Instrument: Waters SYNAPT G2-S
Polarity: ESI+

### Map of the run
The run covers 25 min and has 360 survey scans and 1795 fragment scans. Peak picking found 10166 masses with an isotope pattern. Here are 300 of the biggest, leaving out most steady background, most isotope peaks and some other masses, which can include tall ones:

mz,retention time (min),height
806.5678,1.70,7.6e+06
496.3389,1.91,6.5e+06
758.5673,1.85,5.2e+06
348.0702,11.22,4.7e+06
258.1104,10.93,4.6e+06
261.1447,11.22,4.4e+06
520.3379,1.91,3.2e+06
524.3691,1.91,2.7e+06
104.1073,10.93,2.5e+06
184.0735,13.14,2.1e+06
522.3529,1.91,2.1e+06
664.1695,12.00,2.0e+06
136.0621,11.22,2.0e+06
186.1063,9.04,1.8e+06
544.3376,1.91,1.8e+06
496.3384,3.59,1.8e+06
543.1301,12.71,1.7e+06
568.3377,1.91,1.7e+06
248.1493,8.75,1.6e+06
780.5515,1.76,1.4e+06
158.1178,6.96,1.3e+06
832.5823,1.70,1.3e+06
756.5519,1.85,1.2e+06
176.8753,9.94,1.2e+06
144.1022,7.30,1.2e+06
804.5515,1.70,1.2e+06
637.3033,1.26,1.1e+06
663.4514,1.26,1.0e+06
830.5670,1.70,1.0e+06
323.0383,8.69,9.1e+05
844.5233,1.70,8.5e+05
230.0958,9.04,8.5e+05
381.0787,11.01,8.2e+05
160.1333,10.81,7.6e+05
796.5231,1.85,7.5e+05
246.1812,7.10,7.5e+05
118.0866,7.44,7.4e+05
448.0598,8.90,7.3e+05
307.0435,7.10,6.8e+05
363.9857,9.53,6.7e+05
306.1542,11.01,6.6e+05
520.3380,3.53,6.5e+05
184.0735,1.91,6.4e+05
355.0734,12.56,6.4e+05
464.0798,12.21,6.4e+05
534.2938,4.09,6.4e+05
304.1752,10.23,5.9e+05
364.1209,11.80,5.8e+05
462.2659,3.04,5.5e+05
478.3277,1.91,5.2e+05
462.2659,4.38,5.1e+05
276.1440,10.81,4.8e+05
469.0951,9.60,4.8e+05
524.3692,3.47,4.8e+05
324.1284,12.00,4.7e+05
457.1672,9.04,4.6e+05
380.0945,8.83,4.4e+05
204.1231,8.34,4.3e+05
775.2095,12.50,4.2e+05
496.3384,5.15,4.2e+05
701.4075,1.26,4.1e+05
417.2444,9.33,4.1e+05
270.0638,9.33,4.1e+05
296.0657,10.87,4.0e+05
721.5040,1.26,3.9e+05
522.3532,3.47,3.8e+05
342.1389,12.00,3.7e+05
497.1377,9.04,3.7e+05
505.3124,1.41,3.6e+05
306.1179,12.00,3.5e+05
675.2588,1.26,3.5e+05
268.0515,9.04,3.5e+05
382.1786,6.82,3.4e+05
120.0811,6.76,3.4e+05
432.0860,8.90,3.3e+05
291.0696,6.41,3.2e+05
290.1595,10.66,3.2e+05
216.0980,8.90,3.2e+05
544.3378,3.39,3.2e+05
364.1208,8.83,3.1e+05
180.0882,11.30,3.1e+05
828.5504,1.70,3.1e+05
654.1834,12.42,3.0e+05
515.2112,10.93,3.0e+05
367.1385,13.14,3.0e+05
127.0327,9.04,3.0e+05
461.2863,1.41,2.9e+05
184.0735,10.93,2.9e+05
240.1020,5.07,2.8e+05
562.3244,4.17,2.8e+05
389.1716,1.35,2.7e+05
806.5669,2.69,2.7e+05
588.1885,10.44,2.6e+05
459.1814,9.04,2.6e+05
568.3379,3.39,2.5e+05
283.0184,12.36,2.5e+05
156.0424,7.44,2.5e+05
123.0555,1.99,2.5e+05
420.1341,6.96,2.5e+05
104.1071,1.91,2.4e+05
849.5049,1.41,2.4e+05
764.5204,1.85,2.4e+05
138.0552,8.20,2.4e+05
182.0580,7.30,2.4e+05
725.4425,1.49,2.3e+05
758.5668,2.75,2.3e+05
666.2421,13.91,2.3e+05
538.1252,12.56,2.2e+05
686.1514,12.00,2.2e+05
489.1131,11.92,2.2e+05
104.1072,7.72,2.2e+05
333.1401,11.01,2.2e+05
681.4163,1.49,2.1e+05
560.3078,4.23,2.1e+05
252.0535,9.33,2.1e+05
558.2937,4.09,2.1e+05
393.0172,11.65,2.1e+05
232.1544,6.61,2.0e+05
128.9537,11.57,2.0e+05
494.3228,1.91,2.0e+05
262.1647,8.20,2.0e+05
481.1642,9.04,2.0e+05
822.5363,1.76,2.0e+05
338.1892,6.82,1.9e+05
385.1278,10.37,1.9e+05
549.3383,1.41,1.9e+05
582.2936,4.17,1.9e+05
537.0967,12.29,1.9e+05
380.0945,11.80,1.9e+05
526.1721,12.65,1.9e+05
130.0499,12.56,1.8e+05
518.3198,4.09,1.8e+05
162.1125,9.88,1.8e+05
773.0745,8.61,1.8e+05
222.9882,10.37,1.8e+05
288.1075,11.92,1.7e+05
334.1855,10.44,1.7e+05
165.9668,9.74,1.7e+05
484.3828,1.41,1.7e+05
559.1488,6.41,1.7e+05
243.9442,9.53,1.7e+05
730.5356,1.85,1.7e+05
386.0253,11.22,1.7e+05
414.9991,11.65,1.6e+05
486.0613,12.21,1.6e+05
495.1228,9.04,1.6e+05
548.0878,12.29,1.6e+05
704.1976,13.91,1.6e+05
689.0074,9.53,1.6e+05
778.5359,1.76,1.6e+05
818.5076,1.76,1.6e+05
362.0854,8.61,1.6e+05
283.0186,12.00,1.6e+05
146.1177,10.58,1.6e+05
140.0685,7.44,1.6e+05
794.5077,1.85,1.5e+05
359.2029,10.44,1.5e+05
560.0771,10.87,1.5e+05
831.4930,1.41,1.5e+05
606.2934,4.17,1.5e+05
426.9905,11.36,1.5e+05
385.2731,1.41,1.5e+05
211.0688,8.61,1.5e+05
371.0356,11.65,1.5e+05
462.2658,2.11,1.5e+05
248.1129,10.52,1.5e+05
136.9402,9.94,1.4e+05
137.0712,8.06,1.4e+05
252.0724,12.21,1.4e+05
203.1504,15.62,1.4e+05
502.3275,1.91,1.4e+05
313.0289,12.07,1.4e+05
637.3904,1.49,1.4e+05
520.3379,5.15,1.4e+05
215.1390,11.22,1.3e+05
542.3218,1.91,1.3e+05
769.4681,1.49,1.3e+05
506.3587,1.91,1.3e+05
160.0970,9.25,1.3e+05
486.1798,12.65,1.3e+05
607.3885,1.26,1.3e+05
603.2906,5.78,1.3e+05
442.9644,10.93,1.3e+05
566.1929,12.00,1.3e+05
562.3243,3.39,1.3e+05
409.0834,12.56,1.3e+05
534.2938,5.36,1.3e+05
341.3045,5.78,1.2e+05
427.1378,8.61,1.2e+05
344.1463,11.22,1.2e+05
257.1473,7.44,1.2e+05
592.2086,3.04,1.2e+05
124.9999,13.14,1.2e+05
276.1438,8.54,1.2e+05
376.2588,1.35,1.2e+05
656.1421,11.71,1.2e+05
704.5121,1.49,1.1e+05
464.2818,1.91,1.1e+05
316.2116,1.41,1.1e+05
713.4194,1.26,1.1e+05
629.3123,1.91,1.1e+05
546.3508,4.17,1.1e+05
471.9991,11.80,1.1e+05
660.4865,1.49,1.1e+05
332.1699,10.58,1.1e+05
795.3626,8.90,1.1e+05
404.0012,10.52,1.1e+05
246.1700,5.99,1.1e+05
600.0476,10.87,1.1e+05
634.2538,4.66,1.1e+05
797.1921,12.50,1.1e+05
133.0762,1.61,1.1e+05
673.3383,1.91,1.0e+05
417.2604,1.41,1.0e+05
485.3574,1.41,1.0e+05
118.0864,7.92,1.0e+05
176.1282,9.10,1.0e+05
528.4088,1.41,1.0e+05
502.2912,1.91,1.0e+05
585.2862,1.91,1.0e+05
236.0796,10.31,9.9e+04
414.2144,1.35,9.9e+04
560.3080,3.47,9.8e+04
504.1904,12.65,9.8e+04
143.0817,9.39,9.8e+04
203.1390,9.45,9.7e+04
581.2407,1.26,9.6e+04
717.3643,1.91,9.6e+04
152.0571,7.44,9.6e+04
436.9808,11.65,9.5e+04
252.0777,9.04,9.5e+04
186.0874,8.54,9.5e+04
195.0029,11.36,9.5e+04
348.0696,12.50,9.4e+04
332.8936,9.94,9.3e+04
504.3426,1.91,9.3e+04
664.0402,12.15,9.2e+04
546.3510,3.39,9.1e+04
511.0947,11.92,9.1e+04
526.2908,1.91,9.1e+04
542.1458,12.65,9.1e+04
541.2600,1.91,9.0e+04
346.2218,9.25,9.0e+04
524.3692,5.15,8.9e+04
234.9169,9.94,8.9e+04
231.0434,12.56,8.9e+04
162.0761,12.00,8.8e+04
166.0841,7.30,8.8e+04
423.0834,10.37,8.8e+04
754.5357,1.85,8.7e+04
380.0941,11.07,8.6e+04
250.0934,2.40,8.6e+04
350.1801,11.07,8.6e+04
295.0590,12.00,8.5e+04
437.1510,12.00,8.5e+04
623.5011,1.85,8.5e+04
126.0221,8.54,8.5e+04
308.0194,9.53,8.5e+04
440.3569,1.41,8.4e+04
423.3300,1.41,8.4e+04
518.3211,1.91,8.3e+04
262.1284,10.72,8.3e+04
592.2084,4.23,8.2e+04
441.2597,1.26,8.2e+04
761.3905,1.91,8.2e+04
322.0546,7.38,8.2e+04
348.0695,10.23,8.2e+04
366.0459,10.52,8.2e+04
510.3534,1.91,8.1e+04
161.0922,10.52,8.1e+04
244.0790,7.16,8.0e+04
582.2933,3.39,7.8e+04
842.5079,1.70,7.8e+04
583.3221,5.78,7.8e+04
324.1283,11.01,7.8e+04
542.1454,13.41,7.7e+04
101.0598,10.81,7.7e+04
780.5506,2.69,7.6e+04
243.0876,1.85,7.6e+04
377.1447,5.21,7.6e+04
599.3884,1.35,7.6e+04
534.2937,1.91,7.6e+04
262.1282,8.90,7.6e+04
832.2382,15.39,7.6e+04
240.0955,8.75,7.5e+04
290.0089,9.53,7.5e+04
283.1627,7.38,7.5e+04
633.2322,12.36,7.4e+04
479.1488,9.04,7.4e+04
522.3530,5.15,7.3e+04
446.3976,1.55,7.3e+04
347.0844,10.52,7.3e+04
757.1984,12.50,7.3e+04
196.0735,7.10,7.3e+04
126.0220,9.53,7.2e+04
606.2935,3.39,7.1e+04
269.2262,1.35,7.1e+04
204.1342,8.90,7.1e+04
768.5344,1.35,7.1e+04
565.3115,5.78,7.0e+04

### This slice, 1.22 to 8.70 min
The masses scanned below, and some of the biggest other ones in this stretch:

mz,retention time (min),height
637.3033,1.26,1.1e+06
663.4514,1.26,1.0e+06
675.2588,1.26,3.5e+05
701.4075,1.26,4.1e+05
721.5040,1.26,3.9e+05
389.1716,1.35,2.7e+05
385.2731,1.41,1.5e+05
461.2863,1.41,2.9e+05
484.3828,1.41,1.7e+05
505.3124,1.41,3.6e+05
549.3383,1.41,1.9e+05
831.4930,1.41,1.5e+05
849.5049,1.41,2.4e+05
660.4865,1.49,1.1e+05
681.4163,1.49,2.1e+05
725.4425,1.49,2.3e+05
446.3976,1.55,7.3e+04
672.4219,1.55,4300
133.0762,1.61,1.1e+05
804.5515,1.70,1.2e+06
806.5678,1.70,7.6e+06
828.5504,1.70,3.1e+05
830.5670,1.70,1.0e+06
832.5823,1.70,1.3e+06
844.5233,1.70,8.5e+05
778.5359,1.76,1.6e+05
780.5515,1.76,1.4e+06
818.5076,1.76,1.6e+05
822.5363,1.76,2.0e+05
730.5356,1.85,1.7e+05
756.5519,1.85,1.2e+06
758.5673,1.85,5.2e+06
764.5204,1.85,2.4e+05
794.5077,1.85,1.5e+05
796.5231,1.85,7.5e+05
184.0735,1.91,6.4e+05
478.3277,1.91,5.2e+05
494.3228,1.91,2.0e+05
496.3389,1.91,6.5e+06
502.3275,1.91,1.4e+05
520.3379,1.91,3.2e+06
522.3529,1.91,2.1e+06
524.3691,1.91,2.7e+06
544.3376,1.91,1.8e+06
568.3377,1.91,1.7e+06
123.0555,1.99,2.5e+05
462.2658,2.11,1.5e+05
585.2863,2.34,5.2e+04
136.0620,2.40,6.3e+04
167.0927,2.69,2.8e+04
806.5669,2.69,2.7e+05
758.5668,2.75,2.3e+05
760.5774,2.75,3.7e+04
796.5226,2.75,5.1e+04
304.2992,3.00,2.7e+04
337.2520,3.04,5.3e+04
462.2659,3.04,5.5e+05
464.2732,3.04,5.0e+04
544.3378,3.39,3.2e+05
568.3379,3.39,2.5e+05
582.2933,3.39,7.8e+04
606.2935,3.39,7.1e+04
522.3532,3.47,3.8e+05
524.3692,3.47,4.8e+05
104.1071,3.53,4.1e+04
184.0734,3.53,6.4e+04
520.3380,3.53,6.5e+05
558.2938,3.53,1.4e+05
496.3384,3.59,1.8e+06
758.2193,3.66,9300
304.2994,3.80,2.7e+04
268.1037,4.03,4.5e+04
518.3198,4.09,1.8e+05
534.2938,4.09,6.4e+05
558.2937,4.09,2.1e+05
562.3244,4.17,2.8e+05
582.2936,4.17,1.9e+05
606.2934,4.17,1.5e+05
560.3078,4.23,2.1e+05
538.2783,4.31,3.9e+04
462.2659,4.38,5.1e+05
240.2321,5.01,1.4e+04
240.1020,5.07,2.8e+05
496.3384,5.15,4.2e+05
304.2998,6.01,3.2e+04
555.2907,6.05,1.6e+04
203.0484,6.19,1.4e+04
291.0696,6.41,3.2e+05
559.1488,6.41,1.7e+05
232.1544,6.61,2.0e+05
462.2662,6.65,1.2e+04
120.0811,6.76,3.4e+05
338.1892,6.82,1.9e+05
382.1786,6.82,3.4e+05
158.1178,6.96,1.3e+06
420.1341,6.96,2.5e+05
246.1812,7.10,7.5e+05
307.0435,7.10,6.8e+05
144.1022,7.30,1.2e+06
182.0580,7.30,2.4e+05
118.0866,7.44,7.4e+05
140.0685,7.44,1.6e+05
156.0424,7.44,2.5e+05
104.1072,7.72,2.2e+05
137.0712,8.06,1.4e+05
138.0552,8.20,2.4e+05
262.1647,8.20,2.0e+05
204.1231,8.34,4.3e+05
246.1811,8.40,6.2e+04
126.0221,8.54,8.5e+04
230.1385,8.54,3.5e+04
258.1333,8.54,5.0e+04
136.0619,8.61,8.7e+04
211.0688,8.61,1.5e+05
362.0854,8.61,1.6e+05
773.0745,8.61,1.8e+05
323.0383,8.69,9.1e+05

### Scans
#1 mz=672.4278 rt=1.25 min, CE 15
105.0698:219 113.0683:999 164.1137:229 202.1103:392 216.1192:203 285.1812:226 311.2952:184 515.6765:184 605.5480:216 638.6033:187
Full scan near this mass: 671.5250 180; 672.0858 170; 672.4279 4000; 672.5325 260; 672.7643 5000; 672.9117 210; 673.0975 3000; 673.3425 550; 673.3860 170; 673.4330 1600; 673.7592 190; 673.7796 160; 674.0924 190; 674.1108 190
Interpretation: By mass alone: 105.0698 C8H9+. The spectrum may be mixed.

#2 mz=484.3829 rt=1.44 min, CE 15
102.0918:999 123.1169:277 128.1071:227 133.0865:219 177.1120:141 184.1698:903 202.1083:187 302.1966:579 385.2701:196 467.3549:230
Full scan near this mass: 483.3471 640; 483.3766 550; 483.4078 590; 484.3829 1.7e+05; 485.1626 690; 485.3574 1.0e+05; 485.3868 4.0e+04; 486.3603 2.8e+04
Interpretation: Ion formula C24H54NO8+; adduct and structure open. Class: Organooxygen compounds.
Peaks: 123.1169 C9H15+; 133.0865 C6H13O3+; 177.1120 C8H17O4+; 184.1698 C11H22NO+; 202.1083 C9H16NO4+

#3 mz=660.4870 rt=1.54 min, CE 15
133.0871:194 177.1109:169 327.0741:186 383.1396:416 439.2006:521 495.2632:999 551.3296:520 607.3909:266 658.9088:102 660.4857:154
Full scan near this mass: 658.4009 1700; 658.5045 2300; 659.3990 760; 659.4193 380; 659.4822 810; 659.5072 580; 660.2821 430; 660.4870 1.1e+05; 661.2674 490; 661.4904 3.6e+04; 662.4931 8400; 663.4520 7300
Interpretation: Ion formula C32H70NO12+; adduct and structure open. A better scan would help confirm this. Some main peaks are unassigned, so the spectrum may be mixed.

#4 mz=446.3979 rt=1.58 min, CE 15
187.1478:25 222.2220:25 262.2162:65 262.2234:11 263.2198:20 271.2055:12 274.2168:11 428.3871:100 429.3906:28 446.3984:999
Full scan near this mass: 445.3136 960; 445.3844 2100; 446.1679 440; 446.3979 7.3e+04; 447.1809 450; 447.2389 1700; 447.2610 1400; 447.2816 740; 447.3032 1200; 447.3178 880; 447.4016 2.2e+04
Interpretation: Ion formula probably C29H52NO2+. A better scan would help confirm this.
Peaks: 187.1478 C14H19+; 222.2220 C15H28N+; 262.2162 C17H28NO+; 274.2168 C18H28NO+; 428.3871 C29H50NO+; 446.3984 precursor

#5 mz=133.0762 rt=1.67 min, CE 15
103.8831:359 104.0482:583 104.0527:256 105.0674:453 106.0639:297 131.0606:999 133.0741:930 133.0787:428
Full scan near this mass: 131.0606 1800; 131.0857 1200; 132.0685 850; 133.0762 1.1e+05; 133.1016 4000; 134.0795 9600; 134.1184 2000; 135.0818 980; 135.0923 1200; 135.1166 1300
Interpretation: Ion formula C8H9N2+; adduct and structure open. A better scan would help confirm this.

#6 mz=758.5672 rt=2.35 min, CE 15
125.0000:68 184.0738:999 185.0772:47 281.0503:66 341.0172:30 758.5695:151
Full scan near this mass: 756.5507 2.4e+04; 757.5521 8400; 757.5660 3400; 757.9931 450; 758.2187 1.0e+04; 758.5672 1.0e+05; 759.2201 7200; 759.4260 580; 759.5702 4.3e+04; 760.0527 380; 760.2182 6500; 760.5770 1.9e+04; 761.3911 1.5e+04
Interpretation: Level 3: PC 34:2 | C42H80NO8P | [M+H]+.
Peaks: 125.0000 C2H6O4P+; 184.0738 C5H15NO4P+; 758.5695 precursor

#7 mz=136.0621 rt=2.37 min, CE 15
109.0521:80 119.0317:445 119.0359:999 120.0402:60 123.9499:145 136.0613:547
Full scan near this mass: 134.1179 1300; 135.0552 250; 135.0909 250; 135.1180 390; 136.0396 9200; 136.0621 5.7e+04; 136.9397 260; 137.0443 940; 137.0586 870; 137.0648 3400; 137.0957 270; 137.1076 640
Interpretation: Ion formula probably C5H6N5+.
Peaks: 119.0359 C5H3N4+; 136.0613 precursor

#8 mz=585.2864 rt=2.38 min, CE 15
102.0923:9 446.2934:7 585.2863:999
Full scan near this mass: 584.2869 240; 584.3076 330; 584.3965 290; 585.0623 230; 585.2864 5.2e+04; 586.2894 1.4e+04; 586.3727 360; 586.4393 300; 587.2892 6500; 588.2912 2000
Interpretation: Ion formula probably C24H50KO13+. This ion alone may not settle the call.

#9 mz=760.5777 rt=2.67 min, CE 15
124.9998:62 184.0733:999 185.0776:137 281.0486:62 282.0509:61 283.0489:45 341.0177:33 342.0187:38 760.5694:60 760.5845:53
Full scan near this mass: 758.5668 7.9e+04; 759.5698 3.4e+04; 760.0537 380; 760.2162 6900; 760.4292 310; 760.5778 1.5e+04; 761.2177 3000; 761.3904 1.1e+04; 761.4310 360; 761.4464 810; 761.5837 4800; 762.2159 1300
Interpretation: Likely the lipid PC 34:2 (C42H80NO8P, [M+H]+). The selected precursor is its M+2 isotope peak. The spectrum may be mixed.

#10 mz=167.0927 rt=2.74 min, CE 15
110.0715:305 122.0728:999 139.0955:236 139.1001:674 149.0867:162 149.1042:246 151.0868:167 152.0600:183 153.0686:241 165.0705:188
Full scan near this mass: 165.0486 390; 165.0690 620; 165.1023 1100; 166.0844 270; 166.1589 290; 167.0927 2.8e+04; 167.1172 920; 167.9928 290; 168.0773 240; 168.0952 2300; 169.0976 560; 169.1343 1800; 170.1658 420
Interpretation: Ion formula probably C7H11N4O+. The call may need more than this one scan. Some main peaks are unassigned, so the spectrum may be mixed.

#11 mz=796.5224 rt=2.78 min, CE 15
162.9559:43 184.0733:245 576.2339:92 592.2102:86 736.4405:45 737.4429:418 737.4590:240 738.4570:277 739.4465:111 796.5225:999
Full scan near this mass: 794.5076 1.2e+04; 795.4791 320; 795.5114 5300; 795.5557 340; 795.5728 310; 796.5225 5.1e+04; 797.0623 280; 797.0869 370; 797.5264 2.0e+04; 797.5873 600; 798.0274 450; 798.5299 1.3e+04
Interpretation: This mass peaks at the same time as that of scan 6, and together they fit one molecule, C42H80NO8P, as [M+H]+ there and [M+K]+ here. So this ion is probably C42H80KNO8P+.

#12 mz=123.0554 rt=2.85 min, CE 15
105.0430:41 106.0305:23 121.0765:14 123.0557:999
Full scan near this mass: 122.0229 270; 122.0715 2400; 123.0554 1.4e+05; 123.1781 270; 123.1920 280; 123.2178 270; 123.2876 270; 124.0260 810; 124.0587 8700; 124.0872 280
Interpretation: Ion formula probably C6H7N2O+. A better scan would help confirm this.

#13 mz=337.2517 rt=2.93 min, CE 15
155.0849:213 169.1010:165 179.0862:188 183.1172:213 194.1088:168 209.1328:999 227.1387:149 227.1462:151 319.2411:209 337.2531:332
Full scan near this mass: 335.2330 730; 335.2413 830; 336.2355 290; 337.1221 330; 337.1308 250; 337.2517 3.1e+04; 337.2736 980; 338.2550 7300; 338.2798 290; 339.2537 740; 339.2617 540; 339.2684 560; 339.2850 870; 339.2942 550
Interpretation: Ion formula probably C24H33O+. Possibly formed in the source.
Peaks: 155.0849 C12H11+; 169.1010 C13H13+; 179.0862 C14H11+; 183.1172 C14H15+; 194.1088 C15H14+•; 209.1328 C16H17+; 319.2411 C24H31+; 337.2531 precursor

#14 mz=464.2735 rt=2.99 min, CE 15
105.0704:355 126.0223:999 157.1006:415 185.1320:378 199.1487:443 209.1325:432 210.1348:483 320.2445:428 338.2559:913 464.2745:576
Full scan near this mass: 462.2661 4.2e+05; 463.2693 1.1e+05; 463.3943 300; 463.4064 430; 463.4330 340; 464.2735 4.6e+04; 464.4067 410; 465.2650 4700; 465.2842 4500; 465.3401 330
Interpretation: By mass alone: 157.1006 C12H13+, 105.0704 C8H9+.

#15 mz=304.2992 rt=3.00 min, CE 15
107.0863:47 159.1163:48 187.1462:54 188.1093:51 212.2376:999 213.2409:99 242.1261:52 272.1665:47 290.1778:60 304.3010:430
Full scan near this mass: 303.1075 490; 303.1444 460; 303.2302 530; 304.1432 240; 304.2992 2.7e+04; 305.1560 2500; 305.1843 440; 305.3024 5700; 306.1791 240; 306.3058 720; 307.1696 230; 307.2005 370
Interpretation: [M]+ of C21H38N; a weak lead is Benzododecinium, CCCCCCCCCCCC[N+](C)(C)Cc1ccccc1 or something close to it. Class: Benzene and substituted derivatives.
Peaks: 107.0863 C8H11+; 159.1163 C12H15+; 212.2376 C14H30N+; 304.3010 precursor

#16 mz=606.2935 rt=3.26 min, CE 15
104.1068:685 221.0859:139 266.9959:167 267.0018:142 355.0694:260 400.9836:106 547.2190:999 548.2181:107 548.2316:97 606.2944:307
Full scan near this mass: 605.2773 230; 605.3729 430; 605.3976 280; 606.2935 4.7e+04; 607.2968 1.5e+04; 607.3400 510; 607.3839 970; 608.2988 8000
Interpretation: Ion formula probably C30H50KNO7P+.

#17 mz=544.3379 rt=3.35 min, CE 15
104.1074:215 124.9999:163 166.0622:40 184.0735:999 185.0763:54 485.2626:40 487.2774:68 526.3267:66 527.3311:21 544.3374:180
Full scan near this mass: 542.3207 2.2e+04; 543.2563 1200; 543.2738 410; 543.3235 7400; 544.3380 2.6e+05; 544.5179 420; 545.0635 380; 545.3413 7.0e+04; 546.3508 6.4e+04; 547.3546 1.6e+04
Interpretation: Lipid LPC 20:4 (C28H50NO7P, [M+H]+); chains and positions are not fixed.
Peaks: 104.1074 C5H14NO+; 124.9999 C2H6O4P+; 166.0622 C5H13NO3P+; 184.0735 C5H15NO4P+; 544.3374 precursor

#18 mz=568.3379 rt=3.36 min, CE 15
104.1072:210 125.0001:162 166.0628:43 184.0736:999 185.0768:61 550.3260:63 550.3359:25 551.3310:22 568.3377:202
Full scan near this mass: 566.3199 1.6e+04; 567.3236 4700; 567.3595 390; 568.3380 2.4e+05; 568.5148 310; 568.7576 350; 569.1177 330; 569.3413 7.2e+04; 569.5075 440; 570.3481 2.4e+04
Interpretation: Fragments are those of a lysophosphatidylcholine. Mass fits LPC 22:6, C30H50NO7P, as [M+H]+. The chain is known only by its carbons and double bonds.
Peaks: 104.1072 C5H14NO+; 125.0001 C2H6O4P+; 166.0628 C5H13NO3P+; 184.0736 C5H15NO4P+; 568.3377 precursor

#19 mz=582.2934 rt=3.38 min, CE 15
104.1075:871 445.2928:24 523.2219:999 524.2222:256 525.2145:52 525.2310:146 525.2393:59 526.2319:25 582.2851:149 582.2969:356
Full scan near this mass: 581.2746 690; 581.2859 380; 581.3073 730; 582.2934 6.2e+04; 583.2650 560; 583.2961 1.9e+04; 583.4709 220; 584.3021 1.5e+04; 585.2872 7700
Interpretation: Appears at about the same time as scan 17, and together they fit one molecule, C28H50NO7P, as [M+H]+ there and [M+K]+ here. That would make the ion C28H50KNO7P+.
Peaks: 104.1075 C5H14NO+; 523.2219 C25H41KO7P+; 525.2393 C25H43KO7P+; 582.2969 precursor

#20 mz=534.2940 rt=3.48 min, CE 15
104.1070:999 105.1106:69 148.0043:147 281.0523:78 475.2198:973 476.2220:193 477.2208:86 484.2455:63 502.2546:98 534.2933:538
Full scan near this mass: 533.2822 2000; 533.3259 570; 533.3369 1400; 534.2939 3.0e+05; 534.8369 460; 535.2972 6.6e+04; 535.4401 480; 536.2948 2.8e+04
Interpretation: Ion formula probably C24H50KNO7P+. This ion alone may not settle the call.

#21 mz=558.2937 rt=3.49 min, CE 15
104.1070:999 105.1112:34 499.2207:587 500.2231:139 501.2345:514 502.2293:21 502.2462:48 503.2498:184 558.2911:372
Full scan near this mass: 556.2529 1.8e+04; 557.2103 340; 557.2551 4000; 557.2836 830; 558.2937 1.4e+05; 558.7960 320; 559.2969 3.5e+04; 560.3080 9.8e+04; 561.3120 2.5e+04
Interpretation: Likely the lipid LPC 18:2 (C26H50NO7P, [M+K]+). This ion alone may not settle the call.
Peaks: 104.1070 C5H14NO+; 499.2207 C23H41KO7P+; 558.2911 precursor

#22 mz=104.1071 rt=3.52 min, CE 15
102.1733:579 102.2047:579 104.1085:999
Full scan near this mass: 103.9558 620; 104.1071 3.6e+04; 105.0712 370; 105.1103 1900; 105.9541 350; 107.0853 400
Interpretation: Ion formula probably C5H14NO+. Possibly formed in the source. Some main peaks are unassigned, so the spectrum may be mixed.

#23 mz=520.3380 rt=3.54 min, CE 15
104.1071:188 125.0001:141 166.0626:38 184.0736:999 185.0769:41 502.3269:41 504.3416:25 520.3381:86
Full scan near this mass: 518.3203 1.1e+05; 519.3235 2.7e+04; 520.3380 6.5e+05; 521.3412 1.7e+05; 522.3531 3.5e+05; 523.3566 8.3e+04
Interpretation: Elutes with scan 21, and the two masses fit one molecule, C26H50NO7P, as [M+K]+ there and [M+H]+ here. Level 3: LPC 18:2 | C26H50NO7P | [M+H]+.
Peaks: 104.1071 C5H14NO+; 125.0001 C2H6O4P+; 184.0736 C5H15NO4P+; 520.3381 precursor

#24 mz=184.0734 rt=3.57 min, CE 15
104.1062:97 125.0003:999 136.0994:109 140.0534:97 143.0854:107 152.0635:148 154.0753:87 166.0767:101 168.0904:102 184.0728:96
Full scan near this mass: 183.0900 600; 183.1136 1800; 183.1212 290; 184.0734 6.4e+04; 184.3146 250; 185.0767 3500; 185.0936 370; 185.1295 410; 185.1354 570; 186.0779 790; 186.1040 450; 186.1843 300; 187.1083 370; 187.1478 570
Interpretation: Ion formula probably C5H15NO4P+. Possibly formed in the source.
Peaks: 104.1062 C5H14NO+; 125.0003 C2H6O4P+; 184.0728 precursor

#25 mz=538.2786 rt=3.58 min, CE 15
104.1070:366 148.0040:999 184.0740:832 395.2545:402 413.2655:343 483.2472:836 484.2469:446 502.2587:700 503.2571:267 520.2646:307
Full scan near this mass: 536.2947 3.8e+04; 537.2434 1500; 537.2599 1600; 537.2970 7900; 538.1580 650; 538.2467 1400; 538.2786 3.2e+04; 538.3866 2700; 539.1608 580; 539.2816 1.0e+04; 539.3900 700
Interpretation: Losses from the precursor: 2 H2O to 502.2587, 3 H2O to 484.2469. By mass alone: 104.1070 C5H14NO+. Often a marker: 104.1070 (choline); isomers are possible.

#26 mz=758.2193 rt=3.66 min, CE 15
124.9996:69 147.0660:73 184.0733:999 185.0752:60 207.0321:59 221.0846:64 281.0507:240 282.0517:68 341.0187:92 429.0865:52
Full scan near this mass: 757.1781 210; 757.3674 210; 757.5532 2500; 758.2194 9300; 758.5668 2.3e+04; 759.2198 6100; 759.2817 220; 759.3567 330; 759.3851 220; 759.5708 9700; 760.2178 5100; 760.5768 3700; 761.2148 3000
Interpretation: Likely siloxane background ion. The spectrum may be mixed.

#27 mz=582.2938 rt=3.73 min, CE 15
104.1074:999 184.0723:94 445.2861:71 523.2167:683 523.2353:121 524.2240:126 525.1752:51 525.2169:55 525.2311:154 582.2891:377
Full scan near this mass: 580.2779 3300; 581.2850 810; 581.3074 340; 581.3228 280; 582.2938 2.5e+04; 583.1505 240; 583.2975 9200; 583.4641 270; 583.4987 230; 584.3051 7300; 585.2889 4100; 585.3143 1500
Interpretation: Ion formula probably C28H50KNO7P+. This ion alone may not settle the call.

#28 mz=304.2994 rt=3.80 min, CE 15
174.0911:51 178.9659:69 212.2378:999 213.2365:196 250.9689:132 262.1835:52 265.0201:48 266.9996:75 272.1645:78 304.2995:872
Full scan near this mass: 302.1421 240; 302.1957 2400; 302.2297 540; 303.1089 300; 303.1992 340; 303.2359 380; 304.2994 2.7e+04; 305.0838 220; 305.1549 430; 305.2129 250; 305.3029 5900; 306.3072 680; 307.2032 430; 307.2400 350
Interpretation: [M]+ of C21H38N; a weak lead is Benzododecinium, CCCCCCCCCCCC[N+](C)(C)Cc1ccccc1 or something close to it. Class: Benzene and substituted derivatives.
Peaks: 212.2378 C14H30N+; 304.2995 precursor
Ranked candidates for C21H38N [M]+: Benzododecinium, CCCCCCCCCCCC[N+](C)(C)Cc1ccccc1, p=0.36; none of these, p=0.64

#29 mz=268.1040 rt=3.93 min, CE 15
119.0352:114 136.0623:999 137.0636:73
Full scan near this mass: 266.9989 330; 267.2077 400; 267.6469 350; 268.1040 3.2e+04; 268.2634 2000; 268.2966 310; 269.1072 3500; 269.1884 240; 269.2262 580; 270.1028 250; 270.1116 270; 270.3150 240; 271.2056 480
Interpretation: Tentatively Adenosine, Nc1ncnc2c1ncn2C1OC(CO)C(O)C1O (C10H13N5O4, [M+H]+).
Peaks: 119.0352 C5H3N4+; 136.0623 C5H6N5+
Ranked candidates for C10H13N5O4 [M+H]+: Adenosine, Nc1ncnc2c1ncn2C1OC(CO)C(O)C1O, p=0.65; none of these, p=0.35

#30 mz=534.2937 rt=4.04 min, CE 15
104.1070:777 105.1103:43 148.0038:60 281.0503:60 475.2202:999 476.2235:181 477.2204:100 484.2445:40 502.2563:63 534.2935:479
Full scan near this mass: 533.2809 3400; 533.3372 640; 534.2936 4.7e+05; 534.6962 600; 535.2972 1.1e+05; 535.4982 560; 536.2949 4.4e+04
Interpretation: Likely the lipid LPC 16:0 (C24H50NO7P, [M+K]+).
Peaks: 104.1070 C5H14NO+; 475.2202 C21H41KO7P+; 534.2935 precursor

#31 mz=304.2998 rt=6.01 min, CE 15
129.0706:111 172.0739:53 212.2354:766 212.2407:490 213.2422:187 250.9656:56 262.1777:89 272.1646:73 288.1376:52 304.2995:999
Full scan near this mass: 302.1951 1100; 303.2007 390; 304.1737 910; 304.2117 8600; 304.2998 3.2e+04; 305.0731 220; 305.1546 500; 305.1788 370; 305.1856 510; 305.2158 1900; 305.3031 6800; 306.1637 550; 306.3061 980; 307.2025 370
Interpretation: Ion formula probably C21H38N+.

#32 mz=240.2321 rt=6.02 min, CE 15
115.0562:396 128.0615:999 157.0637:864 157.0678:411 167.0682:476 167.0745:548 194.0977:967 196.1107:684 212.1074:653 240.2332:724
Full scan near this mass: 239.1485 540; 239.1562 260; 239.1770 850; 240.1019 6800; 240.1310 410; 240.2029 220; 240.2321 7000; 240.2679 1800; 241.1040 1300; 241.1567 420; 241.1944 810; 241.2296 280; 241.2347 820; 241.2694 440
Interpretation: Not annotated. The spectrum may be mixed.

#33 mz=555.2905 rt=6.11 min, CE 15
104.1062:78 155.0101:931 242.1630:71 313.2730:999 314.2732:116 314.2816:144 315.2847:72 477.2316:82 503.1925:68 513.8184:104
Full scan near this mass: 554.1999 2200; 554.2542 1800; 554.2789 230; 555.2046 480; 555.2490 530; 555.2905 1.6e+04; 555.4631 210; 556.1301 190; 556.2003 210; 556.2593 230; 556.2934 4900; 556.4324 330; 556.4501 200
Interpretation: A weak lead: LPI 16:0, C25H49O12P, [M+H-H2O]+.
Peaks: 155.0101 C3H8O5P+; 313.2730 C19H37O3+

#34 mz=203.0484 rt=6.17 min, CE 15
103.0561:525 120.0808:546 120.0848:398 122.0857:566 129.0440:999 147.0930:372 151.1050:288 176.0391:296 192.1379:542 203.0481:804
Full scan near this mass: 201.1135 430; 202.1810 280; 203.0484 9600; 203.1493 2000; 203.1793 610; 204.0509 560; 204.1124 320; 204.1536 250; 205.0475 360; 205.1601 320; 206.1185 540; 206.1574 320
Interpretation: Losses from the precursor: HCN to 176.0391.

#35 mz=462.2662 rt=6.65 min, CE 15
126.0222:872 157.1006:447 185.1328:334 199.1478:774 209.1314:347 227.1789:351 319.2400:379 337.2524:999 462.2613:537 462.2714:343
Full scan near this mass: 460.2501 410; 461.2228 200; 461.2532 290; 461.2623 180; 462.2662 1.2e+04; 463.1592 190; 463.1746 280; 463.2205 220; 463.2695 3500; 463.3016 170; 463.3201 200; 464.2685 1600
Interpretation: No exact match. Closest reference: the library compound, CC(CCC(=O)NCCS(=O)(=O)O)C1CCC2C3CCC4CCCCC4(C)C3CC(O)C12C ([M+H-H2O]+ 466.2986), shifted by -4.0313 (-H4). That gives C26H40NO4S+. The scaffold is a hypothesis.
Peaks: 126.0222 C2H8NO3S+; 157.1006 C12H13+; 185.1328 C14H17+; 199.1478 C15H19+; 227.1789 C17H23+; 337.2524 C24H33O+; 462.2714 precursor

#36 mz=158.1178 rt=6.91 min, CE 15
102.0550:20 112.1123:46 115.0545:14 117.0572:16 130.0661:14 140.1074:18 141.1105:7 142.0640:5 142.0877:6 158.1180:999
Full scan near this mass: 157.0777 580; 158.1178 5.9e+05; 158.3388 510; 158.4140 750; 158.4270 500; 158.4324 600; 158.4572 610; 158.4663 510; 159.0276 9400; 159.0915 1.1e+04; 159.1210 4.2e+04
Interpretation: Ion formula C8H16NO2+; adduct and structure open.
Peaks: 102.0550 C4H8NO2+; 112.1123 C7H14N+; 140.1074 C8H14NO+; 158.1180 precursor

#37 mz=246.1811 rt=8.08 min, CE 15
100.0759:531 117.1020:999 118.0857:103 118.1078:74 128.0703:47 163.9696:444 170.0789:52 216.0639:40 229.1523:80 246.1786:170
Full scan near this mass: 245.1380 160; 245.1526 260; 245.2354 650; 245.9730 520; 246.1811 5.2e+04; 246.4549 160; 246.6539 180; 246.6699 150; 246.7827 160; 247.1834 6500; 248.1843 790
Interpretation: Ion formula probably C11H24N3O3+. The call may need more than this one scan.
Peaks: 100.0759 C5H10NO+; 117.1020 C5H13N2O+; 118.0857 C5H12NO2+; 128.0703 C6H10NO2+; 246.1786 precursor
Ranked candidates for C11H24N3O3 [M]+: C[N+](C)(C)CC(=O)NCCCCC(N)C(=O)O, p=0.15; C[N+](C)(C)CC(=O)NC(CCCCN)C(=O)O (in silico), p=0.04; none of these, p=0.81

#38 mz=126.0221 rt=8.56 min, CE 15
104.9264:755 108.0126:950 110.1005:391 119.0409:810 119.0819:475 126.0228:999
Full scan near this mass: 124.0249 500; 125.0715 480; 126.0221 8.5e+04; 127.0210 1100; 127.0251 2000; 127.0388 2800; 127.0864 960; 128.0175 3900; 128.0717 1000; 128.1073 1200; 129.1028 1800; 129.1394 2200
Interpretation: Ion formula probably C2H8NO3S+.

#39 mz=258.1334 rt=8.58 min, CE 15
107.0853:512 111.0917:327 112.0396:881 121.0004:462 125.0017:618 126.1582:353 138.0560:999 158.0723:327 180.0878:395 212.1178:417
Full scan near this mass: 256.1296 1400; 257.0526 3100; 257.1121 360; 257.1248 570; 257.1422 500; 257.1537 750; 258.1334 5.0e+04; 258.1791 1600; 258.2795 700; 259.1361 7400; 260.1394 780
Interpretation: Ion formula probably C12H20NO5+. This ion alone may not settle the call. Some main peaks are unassigned, so the spectrum may be mixed.

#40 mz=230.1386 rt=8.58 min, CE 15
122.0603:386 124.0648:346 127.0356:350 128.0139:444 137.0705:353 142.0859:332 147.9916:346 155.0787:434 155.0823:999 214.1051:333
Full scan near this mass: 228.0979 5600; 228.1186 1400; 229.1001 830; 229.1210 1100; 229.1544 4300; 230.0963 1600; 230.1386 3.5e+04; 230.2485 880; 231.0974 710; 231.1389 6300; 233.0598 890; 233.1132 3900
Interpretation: Unknown.

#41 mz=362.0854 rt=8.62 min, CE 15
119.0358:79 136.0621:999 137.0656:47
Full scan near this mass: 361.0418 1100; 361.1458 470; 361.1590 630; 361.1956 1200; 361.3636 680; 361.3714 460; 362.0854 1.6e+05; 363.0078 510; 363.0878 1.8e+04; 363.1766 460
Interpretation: Ion C11H17N5O7P+, likely [M+H]+ of C11H16N5O7P; structure open.
Peaks: 119.0358 C5H3N4+; 136.0621 C5H6N5+
Ranked candidates for C11H16N5O7P [M+H]+: COP(=O)(O)OCC1OC(n2cnc3c(N)ncnc32)C(O)C1O, p=0.07; 2'-O-methyladenosine 5'-monophosphate, COC1C(O)C(COP(=O)(O)O)OC1n1cnc2c(N)ncnc21, p=0.06; Nc1ncnc2c1ncn2C1OC(C(O)CP(=O)(O)O)C(O)C1O, p=0.03; none of these, p=0.84

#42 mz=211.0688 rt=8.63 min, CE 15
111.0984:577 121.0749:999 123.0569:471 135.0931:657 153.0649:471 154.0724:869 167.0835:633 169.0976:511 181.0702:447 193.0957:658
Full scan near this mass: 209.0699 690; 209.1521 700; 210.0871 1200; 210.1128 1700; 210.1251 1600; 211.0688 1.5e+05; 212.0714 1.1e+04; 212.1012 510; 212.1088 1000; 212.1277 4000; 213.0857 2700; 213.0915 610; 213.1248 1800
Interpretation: No annotation.

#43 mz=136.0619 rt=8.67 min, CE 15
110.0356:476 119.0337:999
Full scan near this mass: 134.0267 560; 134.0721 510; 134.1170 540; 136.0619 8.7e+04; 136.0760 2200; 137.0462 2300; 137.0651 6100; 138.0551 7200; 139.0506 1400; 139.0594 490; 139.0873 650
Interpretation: Ion formula C5H6N5+; adduct and structure open. A better scan would help confirm this.

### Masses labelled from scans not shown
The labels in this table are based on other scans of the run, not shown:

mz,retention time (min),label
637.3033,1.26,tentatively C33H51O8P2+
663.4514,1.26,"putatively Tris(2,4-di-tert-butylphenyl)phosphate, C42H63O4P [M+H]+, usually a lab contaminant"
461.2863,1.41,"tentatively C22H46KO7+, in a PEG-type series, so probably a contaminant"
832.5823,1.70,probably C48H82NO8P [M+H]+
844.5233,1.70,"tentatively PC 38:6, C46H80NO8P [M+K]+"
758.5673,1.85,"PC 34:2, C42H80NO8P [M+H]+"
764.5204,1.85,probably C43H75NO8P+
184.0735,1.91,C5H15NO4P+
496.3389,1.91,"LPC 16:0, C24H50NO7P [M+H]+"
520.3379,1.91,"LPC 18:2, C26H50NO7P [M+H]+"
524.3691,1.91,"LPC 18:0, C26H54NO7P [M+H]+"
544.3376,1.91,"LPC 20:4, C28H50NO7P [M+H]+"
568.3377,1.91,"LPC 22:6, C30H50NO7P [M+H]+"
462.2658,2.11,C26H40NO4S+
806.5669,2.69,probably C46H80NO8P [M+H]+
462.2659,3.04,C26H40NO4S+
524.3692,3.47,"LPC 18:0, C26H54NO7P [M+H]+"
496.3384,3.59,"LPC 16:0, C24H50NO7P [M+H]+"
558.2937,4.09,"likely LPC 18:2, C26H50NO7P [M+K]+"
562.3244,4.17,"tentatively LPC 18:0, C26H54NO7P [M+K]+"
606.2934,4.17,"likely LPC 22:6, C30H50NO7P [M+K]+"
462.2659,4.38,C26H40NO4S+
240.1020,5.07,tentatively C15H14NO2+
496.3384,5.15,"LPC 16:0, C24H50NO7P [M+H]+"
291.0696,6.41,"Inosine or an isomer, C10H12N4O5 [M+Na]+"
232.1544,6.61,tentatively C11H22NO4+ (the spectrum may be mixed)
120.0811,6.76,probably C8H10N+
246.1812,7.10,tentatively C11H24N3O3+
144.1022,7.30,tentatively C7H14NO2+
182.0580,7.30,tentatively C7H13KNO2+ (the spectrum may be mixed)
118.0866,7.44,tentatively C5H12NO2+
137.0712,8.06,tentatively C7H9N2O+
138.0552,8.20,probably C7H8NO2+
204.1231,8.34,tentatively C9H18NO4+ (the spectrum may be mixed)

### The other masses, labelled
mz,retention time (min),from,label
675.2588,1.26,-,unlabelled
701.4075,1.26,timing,"probably [M+K]+ of the molecule that gives 663.4514 (putatively Tris(2,4-di-tert-butylphenyl)phosphate), usually a lab contaminant"
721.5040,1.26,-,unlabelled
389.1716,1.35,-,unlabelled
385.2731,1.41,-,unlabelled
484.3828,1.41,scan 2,"C24H54NO8+, in a PEG-type series, so probably a contaminant"
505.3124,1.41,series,"probably a PEG-type polymer or detergent, in a series with steps of C2H4O"
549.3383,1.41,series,"probably a PEG-type polymer or detergent, in a series with steps of C2H4O"
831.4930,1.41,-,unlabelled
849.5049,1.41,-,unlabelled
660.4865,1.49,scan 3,"probably C32H70NO12+ (the spectrum may be mixed), in a PEG-type series, so probably a contaminant"
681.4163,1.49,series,"probably a PEG-type polymer or detergent, in a series with steps of C2H4O"
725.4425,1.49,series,"probably a PEG-type polymer or detergent, in a series with steps of C2H4O"
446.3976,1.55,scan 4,tentatively C29H52NO2+
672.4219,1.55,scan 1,unlabelled
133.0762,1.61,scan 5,probably C8H9N2+
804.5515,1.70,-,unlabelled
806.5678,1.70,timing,probably [M+H]+ of the molecule that gives 844.5233 (tentatively PC 38:6)
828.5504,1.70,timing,probably [M+Na]+ of the molecule that gives 844.5233 (tentatively PC 38:6)
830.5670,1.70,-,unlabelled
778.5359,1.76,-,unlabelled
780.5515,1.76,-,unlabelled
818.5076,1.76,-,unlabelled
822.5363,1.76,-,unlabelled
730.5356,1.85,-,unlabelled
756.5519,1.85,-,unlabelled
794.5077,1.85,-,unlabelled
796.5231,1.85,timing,probably [M+K]+ of the molecule that gives 758.5673 (PC 34:2)
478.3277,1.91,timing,probably [M+H-H2O]+ of the molecule that gives 496.3389 (LPC 16:0)
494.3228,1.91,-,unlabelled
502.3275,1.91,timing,probably [M+H-H2O]+ of the molecule that gives 520.3379 (LPC 18:2)
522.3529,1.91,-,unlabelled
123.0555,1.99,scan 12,tentatively C6H7N2O+
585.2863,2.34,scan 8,"tentatively C24H50KO13+, in a PEG-type series, so probably a contaminant"
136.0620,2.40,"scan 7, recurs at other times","tentatively C5H6N5+ (perhaps background, or a peak's tail)"
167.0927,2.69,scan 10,tentatively C7H11N4O+ (the spectrum may be mixed)
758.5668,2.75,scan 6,"PC 34:2, C42H80NO8P [M+H]+"
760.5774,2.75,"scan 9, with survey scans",probably an isotope peak of 758.5668
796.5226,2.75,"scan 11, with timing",probably [M+K]+ of the molecule that gives 758.5668 (PC 34:2)
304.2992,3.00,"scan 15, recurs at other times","tentatively Benzododecinium or an isomer, C21H38N [M]+, usually a lab contaminant (perhaps background, or a peak's tail)"
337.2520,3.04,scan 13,tentatively C24H33O+
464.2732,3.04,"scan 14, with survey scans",probably an isotope peak of 462.2659
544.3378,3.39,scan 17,"LPC 20:4, C28H50NO7P [M+H]+"
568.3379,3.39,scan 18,"LPC 22:6, C30H50NO7P [M+H]+"
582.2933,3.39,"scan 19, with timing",probably [M+K]+ of the molecule that gives 544.3378 (LPC 20:4)
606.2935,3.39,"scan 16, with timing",probably [M+K]+ of the molecule that gives 568.3379 (LPC 22:6)
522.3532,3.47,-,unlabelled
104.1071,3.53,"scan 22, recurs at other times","tentatively C5H14NO+ (the spectrum may be mixed) (perhaps background, or a peak's tail)"
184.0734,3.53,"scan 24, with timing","C5H15NO4P+, probably an in-source fragment of the molecule that gives 520.3380 (LPC 18:2)"
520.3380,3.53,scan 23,"LPC 18:2, C26H50NO7P [M+H]+"
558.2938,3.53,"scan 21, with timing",probably [M+K]+ of the molecule that gives 520.3380 (LPC 18:2)
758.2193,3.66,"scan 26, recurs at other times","probably a siloxane background ion (perhaps background, or a peak's tail)"
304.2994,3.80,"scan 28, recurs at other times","tentatively Benzododecinium or an isomer, C21H38N [M]+, usually a lab contaminant (perhaps background, or a peak's tail)"
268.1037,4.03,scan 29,"tentatively Adenosine, C10H13N5O4 [M+H]+"
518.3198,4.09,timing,probably [M+Na]+ of the molecule that gives 534.2938 (likely LPC 16:0)
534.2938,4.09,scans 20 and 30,"likely LPC 16:0, C24H50NO7P [M+K]+"
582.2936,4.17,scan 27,tentatively C28H50KNO7P+
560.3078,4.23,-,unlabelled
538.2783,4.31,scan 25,unlabelled
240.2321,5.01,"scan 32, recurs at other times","unlabelled (perhaps background, or a peak's tail)"
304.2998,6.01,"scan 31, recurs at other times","tentatively C21H38N+ (perhaps background, or a peak's tail)"
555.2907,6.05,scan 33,"tentatively LPI 16:0, C25H49O12P [M+H-H2O]+"
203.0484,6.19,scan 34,unlabelled
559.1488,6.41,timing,probably [2M+Na]+ of the molecule that gives 291.0696 (Inosine or an isomer)
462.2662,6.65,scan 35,C26H40NO4S+
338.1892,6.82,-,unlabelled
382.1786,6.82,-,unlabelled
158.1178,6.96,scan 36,C8H16NO2+
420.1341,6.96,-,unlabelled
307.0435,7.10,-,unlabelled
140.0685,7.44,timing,probably [M+Na]+ of the molecule that gives 118.0866 (tentatively C5H11NO2)
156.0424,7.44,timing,probably [M+K]+ of the molecule that gives 118.0866 (tentatively C5H11NO2)
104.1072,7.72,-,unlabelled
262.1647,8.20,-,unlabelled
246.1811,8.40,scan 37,tentatively C11H24N3O3+
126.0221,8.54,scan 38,tentatively C2H8NO3S+
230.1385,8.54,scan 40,unlabelled
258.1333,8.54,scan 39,tentatively C12H20NO5+ (the spectrum may be mixed)
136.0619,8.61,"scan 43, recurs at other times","probably C5H6N5+ (perhaps background, or a peak's tail)"
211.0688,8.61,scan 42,unlabelled
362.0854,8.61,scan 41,probably C11H16N5O7P [M+H]+
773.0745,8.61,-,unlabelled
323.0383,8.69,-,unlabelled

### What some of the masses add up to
- At 1.26 min, 2 masses probably come from one molecule, putatively Tris(2,4-di-tert-butylphenyl)phosphate (C42H63O4P), usually a lab contaminant: 663.4514 [M+H]+ and 701.4075 [M+K]+.
- At 1.70 min, 3 masses probably come from one molecule, tentatively PC 38:6 (C46H80NO8P): 844.5233 [M+K]+, 806.5678 [M+H]+ and 828.5504 [M+Na]+.
- At 1.85 min, 2 masses probably come from one molecule, PC 34:2 (C42H80NO8P): 758.5673 [M+H]+ and 796.5231 [M+K]+.
- At 1.91 min, 2 masses probably come from one molecule, LPC 16:0 (C24H50NO7P): 496.3389 [M+H]+ and 478.3277 [M+H-H2O]+.
- At 1.91 min, 2 masses probably come from one molecule, LPC 18:2 (C26H50NO7P): 520.3379 [M+H]+ and 502.3275 [M+H-H2O]+.
- At 2.75 min, 2 masses probably come from one molecule, PC 34:2 (C42H80NO8P): 758.5668 [M+H]+ and 796.5226 [M+K]+.
- At 3.39 min, 2 masses probably come from one molecule, LPC 20:4 (C28H50NO7P): 544.3378 [M+H]+ and 582.2933 [M+K]+.
- At 3.39 min, 2 masses probably come from one molecule, LPC 22:6 (C30H50NO7P): 568.3379 [M+H]+ and 606.2935 [M+K]+.
- At 3.53 min, 3 masses probably come from one molecule, LPC 18:2 (C26H50NO7P): 520.3380 [M+H]+, 558.2938 [M+K]+ and 184.0734 fragment.
- At 4.09 min, 2 masses probably come from one molecule, likely LPC 16:0 (C24H50NO7P): 534.2938 [M+K]+ and 518.3198 [M+Na]+.
- At 6.41 min, 2 masses probably come from one molecule, Inosine or an isomer (C10H12N4O5): 291.0696 [M+Na]+ and 559.1488 [2M+Na]+.
- At 7.44 min, 3 masses probably come from one molecule, C5H11NO2: 118.0866 [M+H]+, 140.0685 [M+Na]+ and 156.0424 [M+K]+.